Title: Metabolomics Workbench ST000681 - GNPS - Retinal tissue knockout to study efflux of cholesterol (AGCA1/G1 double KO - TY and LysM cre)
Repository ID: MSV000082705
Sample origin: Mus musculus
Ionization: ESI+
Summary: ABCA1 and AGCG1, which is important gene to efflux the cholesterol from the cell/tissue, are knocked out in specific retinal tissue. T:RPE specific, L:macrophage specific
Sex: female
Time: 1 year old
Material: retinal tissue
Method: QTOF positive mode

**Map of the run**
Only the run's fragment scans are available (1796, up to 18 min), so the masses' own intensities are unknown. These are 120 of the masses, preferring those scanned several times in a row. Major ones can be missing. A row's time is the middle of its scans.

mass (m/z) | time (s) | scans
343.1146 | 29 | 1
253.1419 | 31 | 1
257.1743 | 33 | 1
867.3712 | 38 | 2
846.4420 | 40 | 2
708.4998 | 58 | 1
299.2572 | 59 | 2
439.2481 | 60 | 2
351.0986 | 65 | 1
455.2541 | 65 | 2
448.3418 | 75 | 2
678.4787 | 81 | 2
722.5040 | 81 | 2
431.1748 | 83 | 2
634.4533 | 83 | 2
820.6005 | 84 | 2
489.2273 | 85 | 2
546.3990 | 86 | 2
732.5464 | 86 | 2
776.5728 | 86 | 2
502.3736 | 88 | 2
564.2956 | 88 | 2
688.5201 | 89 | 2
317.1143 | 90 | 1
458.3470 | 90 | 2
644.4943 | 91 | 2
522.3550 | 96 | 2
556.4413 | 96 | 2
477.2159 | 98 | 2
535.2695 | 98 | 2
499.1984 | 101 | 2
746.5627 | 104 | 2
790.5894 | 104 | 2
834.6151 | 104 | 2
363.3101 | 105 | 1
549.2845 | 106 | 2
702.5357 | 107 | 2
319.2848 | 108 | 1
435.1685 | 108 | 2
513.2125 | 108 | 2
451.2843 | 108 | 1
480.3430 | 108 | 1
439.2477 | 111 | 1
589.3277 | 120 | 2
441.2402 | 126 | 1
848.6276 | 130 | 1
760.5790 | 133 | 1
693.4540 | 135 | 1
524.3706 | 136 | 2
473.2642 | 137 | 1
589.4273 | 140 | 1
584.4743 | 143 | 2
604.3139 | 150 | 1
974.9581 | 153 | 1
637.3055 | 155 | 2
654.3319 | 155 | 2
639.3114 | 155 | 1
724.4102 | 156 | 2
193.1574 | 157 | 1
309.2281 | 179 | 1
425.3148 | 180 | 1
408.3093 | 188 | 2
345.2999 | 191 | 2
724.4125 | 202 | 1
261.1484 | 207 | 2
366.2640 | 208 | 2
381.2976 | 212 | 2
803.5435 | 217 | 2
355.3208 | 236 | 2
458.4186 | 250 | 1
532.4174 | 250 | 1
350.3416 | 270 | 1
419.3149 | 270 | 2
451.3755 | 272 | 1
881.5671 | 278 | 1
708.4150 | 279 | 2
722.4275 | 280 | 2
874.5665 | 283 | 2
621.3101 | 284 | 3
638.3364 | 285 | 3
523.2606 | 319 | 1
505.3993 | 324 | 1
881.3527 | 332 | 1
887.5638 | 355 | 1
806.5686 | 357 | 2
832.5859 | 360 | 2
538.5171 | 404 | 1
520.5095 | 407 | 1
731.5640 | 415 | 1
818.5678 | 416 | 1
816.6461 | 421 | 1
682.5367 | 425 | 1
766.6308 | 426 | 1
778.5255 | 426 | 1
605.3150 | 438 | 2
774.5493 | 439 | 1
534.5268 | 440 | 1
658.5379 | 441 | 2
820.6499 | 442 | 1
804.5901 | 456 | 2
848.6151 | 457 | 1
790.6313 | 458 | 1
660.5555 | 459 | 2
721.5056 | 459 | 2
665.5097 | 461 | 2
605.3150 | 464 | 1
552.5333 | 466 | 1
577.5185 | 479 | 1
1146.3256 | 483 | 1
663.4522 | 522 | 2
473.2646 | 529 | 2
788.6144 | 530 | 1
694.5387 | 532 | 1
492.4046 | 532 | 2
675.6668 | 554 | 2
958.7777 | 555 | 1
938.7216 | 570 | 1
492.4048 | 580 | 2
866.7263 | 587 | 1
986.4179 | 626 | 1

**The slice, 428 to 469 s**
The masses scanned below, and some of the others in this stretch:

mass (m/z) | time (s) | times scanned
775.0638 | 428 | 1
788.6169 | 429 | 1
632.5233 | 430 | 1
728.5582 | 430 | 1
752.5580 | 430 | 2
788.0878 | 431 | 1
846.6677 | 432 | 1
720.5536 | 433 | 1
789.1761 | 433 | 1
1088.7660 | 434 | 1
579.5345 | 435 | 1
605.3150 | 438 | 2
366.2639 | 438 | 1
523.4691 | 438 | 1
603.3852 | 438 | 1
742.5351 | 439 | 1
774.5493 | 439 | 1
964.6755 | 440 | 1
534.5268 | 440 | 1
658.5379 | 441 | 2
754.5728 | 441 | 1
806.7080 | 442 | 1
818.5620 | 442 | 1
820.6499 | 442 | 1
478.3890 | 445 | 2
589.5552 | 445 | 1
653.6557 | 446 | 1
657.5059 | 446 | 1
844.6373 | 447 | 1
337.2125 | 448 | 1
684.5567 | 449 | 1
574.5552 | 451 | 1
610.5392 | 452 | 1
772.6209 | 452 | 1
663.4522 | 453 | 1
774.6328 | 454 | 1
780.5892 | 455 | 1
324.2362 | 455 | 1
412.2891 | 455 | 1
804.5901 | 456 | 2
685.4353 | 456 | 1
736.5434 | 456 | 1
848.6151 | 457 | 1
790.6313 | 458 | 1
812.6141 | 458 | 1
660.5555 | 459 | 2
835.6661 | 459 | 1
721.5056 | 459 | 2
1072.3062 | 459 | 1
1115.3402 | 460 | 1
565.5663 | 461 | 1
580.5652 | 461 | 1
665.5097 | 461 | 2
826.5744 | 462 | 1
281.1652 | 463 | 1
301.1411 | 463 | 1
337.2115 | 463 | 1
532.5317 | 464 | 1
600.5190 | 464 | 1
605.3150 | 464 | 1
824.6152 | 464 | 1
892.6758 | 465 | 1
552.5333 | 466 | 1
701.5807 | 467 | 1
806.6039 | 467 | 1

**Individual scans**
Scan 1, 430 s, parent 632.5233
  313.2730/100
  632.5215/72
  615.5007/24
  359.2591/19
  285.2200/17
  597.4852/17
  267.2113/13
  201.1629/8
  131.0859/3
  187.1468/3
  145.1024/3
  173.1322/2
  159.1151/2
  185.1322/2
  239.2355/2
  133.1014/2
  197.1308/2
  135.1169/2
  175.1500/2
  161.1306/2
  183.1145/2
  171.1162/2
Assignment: Fragments are those of a diacylglycerol. Mass fits DG 16:0_20:5, C39H66O5, as [M+NH4]+.
Assigned peaks: m/z 632.5215 C39H70NO5+ precursor; m/z 615.5007 C39H67O5+ loss of NH3; m/z 597.4852 C39H65O4+ loss of H2O + NH3; m/z 359.2591 C23H35O3+; m/z 313.2730 C19H37O3+; m/z 285.2200 C20H29O+; m/z 267.2113 C20H27+; m/z 201.1629 C15H21+

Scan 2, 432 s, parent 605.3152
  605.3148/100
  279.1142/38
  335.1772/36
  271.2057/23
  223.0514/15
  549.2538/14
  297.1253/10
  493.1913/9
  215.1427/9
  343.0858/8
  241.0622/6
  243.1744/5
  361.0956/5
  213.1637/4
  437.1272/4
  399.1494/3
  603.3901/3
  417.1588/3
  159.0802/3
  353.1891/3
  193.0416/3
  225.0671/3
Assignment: Formula C33H50O6P2, ion [M+H]+. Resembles Bis (2,4-di-tert-butylphenyl) pentaerythritol diphosphite (CC(C)(C)c1ccc(OP2OCC3(CO2)COP(Oc2ccc(C(C)(C)C)cc2C(C)(C)C)OC3)c(C(C)(C)C)c1) but not peak for peak; possibly an isomer.
Assigned peaks: m/z 605.3148 C33H51O6P2+ precursor; m/z 335.1772 C19H28O3P+; m/z 279.1142 C15H20O3P+; m/z 271.2057 C19H27O+; m/z 243.1744 C17H23O+; m/z 223.0514 C11H12O3P+; m/z 215.1427 C15H19O+; m/z 213.1637 C16H21+; m/z 159.0802 C11H11O+

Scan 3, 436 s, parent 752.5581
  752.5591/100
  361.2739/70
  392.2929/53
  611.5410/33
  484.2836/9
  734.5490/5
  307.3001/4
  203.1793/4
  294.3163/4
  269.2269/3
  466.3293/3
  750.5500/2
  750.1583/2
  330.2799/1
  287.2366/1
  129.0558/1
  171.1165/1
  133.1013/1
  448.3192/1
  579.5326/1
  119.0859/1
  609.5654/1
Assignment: Lipid PE O-38:5 (C43H78NO7P, [M+H]+); chains and positions are not fixed.
Assigned peaks: m/z 752.5591 C43H79NO7P+ precursor; m/z 734.5490 C43H77NO6P+ loss of H2O; m/z 611.5410 C41H71O3+ loss of C2H8NO4P; m/z 484.2836 C25H43NO6P+; m/z 361.2739 C23H37O3+; m/z 307.3001 C21H39O+; m/z 294.3163 C20H40N+; m/z 269.2269 C20H29+; m/z 203.1793 C15H23+

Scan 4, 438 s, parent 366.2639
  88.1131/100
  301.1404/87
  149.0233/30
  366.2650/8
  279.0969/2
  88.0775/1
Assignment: Ion formula probably C21H36NO4+. Possibly formed in the source.

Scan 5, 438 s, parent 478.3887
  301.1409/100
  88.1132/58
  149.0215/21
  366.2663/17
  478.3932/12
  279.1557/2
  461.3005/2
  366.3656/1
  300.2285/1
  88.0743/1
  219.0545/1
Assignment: Ion formula probably C29H52NO4+. The call may need more than this one scan. Some main peaks are unassigned, so the spectrum may be mixed.

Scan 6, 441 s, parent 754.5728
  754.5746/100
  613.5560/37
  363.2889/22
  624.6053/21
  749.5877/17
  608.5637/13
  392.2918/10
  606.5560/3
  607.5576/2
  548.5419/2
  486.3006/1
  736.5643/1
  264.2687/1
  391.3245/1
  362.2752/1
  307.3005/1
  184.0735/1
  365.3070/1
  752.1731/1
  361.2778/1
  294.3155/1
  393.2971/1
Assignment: A weak lead: PE O-38:4, C43H80NO7P, [M+H]+.
Assigned peaks: m/z 754.5746 C43H81NO7P+ precursor; m/z 613.5560 C41H73O3+ loss of C2H8NO4P; m/z 606.5560 C35H77NO4P+ loss of C8H4O3; m/z 548.5419 C36H70NO2+; m/z 392.2918 C20H43NO4P+; m/z 363.2889 C23H39O3+

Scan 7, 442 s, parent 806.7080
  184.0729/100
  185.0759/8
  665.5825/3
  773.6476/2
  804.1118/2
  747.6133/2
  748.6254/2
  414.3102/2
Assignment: Ion C45H97N3O6P+, likely [M+NH4]+ of C45H93N2O6P; structure open.
Assigned peaks: m/z 184.0729 C5H15NO4P+

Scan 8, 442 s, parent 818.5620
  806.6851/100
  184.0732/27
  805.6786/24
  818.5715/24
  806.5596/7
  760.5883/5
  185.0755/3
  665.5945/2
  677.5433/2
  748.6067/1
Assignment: Ion formula probably C45H82NNaO8P+. A better scan would help confirm this. Some main peaks are unassigned, so the spectrum may be mixed.

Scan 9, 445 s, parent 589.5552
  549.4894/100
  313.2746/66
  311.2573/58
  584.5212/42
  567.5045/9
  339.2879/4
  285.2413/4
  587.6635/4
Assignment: Ion formula probably C39H73O3+.

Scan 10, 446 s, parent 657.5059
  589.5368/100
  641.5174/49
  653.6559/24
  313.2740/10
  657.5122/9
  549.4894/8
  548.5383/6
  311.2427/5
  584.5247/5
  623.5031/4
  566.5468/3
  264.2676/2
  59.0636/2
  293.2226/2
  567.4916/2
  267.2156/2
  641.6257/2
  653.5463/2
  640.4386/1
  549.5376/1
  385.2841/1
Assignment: Reads as inorganic or metal-containing ion.

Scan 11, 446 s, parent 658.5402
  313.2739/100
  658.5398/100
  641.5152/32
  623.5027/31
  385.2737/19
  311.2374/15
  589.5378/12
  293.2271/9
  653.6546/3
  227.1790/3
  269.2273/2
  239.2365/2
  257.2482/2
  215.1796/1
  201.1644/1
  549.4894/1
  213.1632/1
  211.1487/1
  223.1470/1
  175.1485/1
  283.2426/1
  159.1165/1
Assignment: diacylglycerol; DG 16:0_22:6; C41H68O5; [M+NH4]+.
Assigned peaks: m/z 658.5398 C41H72NO5+ precursor; m/z 641.5152 C41H69O5+ loss of NH3; m/z 623.5027 C41H67O4+ loss of H2O + NH3; m/z 385.2737 C25H37O3+; m/z 313.2739 C19H37O3+; m/z 311.2374 C22H31O+; m/z 293.2271 C22H29+

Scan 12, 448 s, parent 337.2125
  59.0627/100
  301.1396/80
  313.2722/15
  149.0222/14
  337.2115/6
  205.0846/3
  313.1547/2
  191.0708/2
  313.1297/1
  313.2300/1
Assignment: Reads as metal adduct ion.

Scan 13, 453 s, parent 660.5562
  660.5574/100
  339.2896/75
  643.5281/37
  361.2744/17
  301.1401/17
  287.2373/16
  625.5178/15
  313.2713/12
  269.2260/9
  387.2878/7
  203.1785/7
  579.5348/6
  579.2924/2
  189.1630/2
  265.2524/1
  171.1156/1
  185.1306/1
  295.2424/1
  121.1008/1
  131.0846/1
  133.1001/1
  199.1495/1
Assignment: Ion C41H74NO5+, likely [M+NH4]+ of C41H70O5; structure open. Likely class: Glycerolipids.
Assigned peaks: m/z 660.5574 C41H74NO5+ precursor; m/z 643.5281 C41H71O5+ loss of NH3; m/z 625.5178 C41H69O4+ loss of H2O + NH3; m/z 579.5348 C37H71O4+ loss of C4H3NO; m/z 387.2878 C25H39O3+; m/z 361.2744 C23H37O3+; m/z 339.2896 C21H39O3+; m/z 287.2373 C20H31O+; m/z 269.2260 C20H29+; m/z 203.1785 C15H23+

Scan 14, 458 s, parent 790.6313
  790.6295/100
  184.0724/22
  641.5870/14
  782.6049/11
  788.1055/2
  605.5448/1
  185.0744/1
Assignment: [M+H]+ of PC 36:0, C44H88NO8P (rule-based lipid annotation).
Assigned peaks: m/z 790.6295 C44H89NO8P+ precursor; m/z 641.5870 C43H77O3+; m/z 184.0724 C5H15NO4P+

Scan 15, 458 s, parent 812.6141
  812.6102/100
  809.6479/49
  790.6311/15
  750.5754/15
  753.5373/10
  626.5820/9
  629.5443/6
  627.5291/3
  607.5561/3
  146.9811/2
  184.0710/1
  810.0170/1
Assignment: Comes out with scan 14, and together they fit one molecule, C44H88NO8P, as [M+H]+ there and [M+Na]+ here. That would make the ion C44H88NNaO8P+.

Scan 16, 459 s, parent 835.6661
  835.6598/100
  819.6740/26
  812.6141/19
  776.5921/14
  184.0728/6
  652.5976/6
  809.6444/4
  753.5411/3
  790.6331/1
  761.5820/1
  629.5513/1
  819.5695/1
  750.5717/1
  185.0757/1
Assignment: Composition C47H93N2NaO6P+; not identified further.

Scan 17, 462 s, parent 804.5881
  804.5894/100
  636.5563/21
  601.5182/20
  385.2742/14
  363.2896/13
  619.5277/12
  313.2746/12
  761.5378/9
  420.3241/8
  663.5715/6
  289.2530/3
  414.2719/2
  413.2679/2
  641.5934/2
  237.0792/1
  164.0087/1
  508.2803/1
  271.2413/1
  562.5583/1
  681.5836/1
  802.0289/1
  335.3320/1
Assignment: Ion formula probably C45H84NNaO7P+. Another ion of the same compound would help confirm this.
Assigned peaks: m/z 804.5894 C45H84NNaO7P+ precursor; m/z 508.2803 C25H44NNaO6P+; m/z 414.2719 C20H42NNaO4P+; m/z 385.2742 C25H37O3+; m/z 363.2896 C23H39O3+; m/z 313.2746 C19H37O3+; m/z 289.2530 C20H33O+; m/z 164.0087 C2H8NNaO4P+

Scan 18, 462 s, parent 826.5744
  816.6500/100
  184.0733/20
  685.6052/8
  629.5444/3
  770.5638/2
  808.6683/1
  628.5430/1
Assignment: Ion formula probably C49H81NO7P+. Some main peaks are unassigned, so the spectrum may be mixed.

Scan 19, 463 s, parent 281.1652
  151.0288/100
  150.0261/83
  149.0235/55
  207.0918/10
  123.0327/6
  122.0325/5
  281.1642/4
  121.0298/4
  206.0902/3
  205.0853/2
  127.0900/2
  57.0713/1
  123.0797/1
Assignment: Ion formula probably C16H23O4+. What was isolated is the M+2 isotope of that ion.

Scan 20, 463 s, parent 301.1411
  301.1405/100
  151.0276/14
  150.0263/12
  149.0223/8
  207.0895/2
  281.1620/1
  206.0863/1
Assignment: Composition C16H22NaO4+; not identified further.

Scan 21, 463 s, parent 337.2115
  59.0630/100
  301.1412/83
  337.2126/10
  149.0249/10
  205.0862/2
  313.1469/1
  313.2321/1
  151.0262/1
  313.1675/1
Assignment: Reads as metal adduct ion.

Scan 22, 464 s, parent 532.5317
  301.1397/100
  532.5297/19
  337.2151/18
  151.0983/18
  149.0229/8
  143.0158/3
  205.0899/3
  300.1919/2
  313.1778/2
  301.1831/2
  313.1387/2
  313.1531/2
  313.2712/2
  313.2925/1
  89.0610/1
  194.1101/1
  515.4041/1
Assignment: Ion formula probably C32H70NO4+. A better scan would help confirm this. Some main peaks are unassigned, so the spectrum may be mixed.

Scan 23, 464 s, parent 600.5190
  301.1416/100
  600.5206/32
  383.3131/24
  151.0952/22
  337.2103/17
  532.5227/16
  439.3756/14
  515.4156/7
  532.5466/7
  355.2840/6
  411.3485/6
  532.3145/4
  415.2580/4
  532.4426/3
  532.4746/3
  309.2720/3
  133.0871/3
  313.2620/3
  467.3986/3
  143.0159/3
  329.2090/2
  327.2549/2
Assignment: triacylglycerol; TG 32:0; C35H66O6; [M+NH4]+.
Assigned peaks: m/z 600.5206 C35H70NO6+ precursor; m/z 439.3756 C27H51O4+ loss of C8H19NO2; m/z 411.3485 C25H47O4+ loss of C10H23NO2; m/z 383.3131 C23H43O4+; m/z 355.2840 C21H39O4+

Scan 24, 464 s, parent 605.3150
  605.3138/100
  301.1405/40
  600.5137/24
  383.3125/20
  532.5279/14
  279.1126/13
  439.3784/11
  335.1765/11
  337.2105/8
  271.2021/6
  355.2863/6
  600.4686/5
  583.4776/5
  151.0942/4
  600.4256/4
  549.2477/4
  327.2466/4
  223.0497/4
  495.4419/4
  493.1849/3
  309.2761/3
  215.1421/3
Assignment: Ion formula probably C33H51O6P2+. The call may need more than this one scan.

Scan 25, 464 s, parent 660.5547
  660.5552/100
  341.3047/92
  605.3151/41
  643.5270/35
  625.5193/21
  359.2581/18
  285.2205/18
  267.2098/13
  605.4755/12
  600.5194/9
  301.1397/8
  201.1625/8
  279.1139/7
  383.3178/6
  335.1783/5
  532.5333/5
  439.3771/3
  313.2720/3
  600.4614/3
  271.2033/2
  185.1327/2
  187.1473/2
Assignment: DG 18:0_20:5, C41H70O5, [M+NH4]+; diacylglycerol by its class-specific fragments.
Assigned peaks: m/z 660.5552 C41H74NO5+ precursor; m/z 643.5270 C41H71O5+ loss of NH3; m/z 625.5193 C41H69O4+ loss of H2O + NH3; m/z 359.2581 C23H35O3+; m/z 341.3047 C21H41O3+; m/z 285.2205 C20H29O+; m/z 267.2098 C20H27+; m/z 201.1625 C15H21+

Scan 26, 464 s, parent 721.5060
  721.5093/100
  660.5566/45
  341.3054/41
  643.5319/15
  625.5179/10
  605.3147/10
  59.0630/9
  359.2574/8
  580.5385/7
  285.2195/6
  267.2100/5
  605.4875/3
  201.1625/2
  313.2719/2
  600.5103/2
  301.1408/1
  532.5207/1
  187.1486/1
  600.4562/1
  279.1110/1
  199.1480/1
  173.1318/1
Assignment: Ion formula probably C44H70N2O4P+. Another ion of the same compound would help confirm this.

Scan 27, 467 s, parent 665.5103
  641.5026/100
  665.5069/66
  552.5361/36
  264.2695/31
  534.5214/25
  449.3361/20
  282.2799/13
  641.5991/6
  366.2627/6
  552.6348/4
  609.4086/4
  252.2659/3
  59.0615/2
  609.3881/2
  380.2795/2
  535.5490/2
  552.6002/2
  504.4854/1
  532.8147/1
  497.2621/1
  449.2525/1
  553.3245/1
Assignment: Elutes with scan 25, and the two masses fit one molecule, C41H70O5, as [M+NH4]+ there and [M+Na]+ here. That would make the ion C41H70NaO5+.

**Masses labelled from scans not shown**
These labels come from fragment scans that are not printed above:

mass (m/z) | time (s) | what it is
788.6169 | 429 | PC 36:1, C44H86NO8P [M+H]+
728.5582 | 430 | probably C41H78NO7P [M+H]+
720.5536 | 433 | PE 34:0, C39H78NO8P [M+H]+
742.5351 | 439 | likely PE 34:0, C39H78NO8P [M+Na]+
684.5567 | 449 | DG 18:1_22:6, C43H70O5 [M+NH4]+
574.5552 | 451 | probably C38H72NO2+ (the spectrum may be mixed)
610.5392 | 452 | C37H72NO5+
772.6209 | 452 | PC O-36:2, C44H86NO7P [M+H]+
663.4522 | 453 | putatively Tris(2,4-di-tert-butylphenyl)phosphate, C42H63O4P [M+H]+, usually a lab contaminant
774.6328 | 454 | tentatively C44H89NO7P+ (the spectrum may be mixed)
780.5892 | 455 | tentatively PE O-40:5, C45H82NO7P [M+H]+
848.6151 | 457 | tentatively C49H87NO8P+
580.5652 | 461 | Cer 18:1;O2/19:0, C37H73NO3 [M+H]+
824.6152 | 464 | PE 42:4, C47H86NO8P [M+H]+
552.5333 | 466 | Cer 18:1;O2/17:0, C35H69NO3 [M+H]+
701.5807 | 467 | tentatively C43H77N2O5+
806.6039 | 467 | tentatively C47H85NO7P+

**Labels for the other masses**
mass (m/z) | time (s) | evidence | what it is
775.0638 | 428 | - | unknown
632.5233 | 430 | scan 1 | DG 16:0_20:5, C39H66O5 [M+NH4]+
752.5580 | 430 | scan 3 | PE O-38:5, C43H78NO7P [M+H]+
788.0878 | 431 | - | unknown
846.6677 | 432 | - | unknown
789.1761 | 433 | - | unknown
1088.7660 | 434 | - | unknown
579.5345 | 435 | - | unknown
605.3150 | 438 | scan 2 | tentatively Bis (2,4-di-tert-butylphenyl) pentaerythritol diphosphite or an isomer, C33H50O6P2 [M+H]+, usually a lab contaminant
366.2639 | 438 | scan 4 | tentatively C21H36NO4+
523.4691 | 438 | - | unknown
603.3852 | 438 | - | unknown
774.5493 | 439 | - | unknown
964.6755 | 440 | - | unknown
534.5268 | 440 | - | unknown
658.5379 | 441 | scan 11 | DG 16:0_22:6, C41H68O5 [M+NH4]+
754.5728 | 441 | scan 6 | tentatively PE O-38:4, C43H80NO7P [M+H]+
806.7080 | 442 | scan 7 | probably C45H93N2O6P [M+NH4]+
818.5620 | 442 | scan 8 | tentatively C45H82NNaO8P+ (the spectrum may be mixed)
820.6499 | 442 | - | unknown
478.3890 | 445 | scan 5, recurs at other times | tentatively C29H52NO4+ (the spectrum may be mixed) (perhaps background, or a peak's tail)
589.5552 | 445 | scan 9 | tentatively C39H73O3+
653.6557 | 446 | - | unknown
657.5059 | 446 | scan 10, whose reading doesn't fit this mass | unknown
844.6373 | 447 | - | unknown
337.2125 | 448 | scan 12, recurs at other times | probably a metal adduct ion (perhaps background, or a peak's tail)
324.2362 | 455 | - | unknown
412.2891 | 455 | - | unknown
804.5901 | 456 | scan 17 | tentatively C45H84NNaO7P+
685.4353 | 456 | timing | probably [M+Na]+ of the molecule that gives 663.4522 (putatively Tris(2,4-di-tert-butylphenyl)phosphate), usually a lab contaminant
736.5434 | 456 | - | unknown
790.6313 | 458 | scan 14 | PC 36:0, C44H88NO8P [M+H]+
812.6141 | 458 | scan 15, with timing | probably [M+Na]+ of the molecule that gives 790.6313 (PC 36:0)
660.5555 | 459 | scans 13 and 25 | DG 18:0_20:5, C41H70O5 [M+NH4]+
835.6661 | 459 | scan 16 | probably C47H93N2NaO6P+
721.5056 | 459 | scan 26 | tentatively C44H70N2O4P+
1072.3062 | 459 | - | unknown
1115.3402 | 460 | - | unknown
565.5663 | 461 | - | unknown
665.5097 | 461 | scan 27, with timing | probably [M+Na]+ of the molecule that gives 660.5555 (DG 18:0_20:5)
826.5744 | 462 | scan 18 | tentatively C49H81NO7P+ (the spectrum may be mixed)
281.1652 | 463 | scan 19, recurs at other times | perhaps an isotope peak of C16H23O4+ (perhaps background, or a peak's tail)
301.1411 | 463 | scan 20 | probably C16H22NaO4+
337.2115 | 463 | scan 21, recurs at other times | probably a metal adduct ion (perhaps background, or a peak's tail)
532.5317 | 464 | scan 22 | tentatively C32H70NO4+ (the spectrum may be mixed)
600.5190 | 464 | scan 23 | TG 32:0, C35H66O6 [M+NH4]+
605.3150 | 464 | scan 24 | tentatively C33H51O6P2+
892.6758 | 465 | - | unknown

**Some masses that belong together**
- At 453 s, 2 masses probably come from one molecule, putatively Tris(2,4-di-tert-butylphenyl)phosphate (C42H63O4P), usually a lab contaminant: 663.4522 [M+H]+ and 685.4353 [M+Na]+.
- At 458 s, 2 masses probably come from one molecule, PC 36:0 (C44H88NO8P): 790.6313 [M+H]+ and 812.6141 [M+Na]+.
- At 459 s, 2 masses probably come from one molecule, DG 18:0_20:5 (C41H70O5): 660.5555 [M+NH4]+ and 665.5097 [M+Na]+.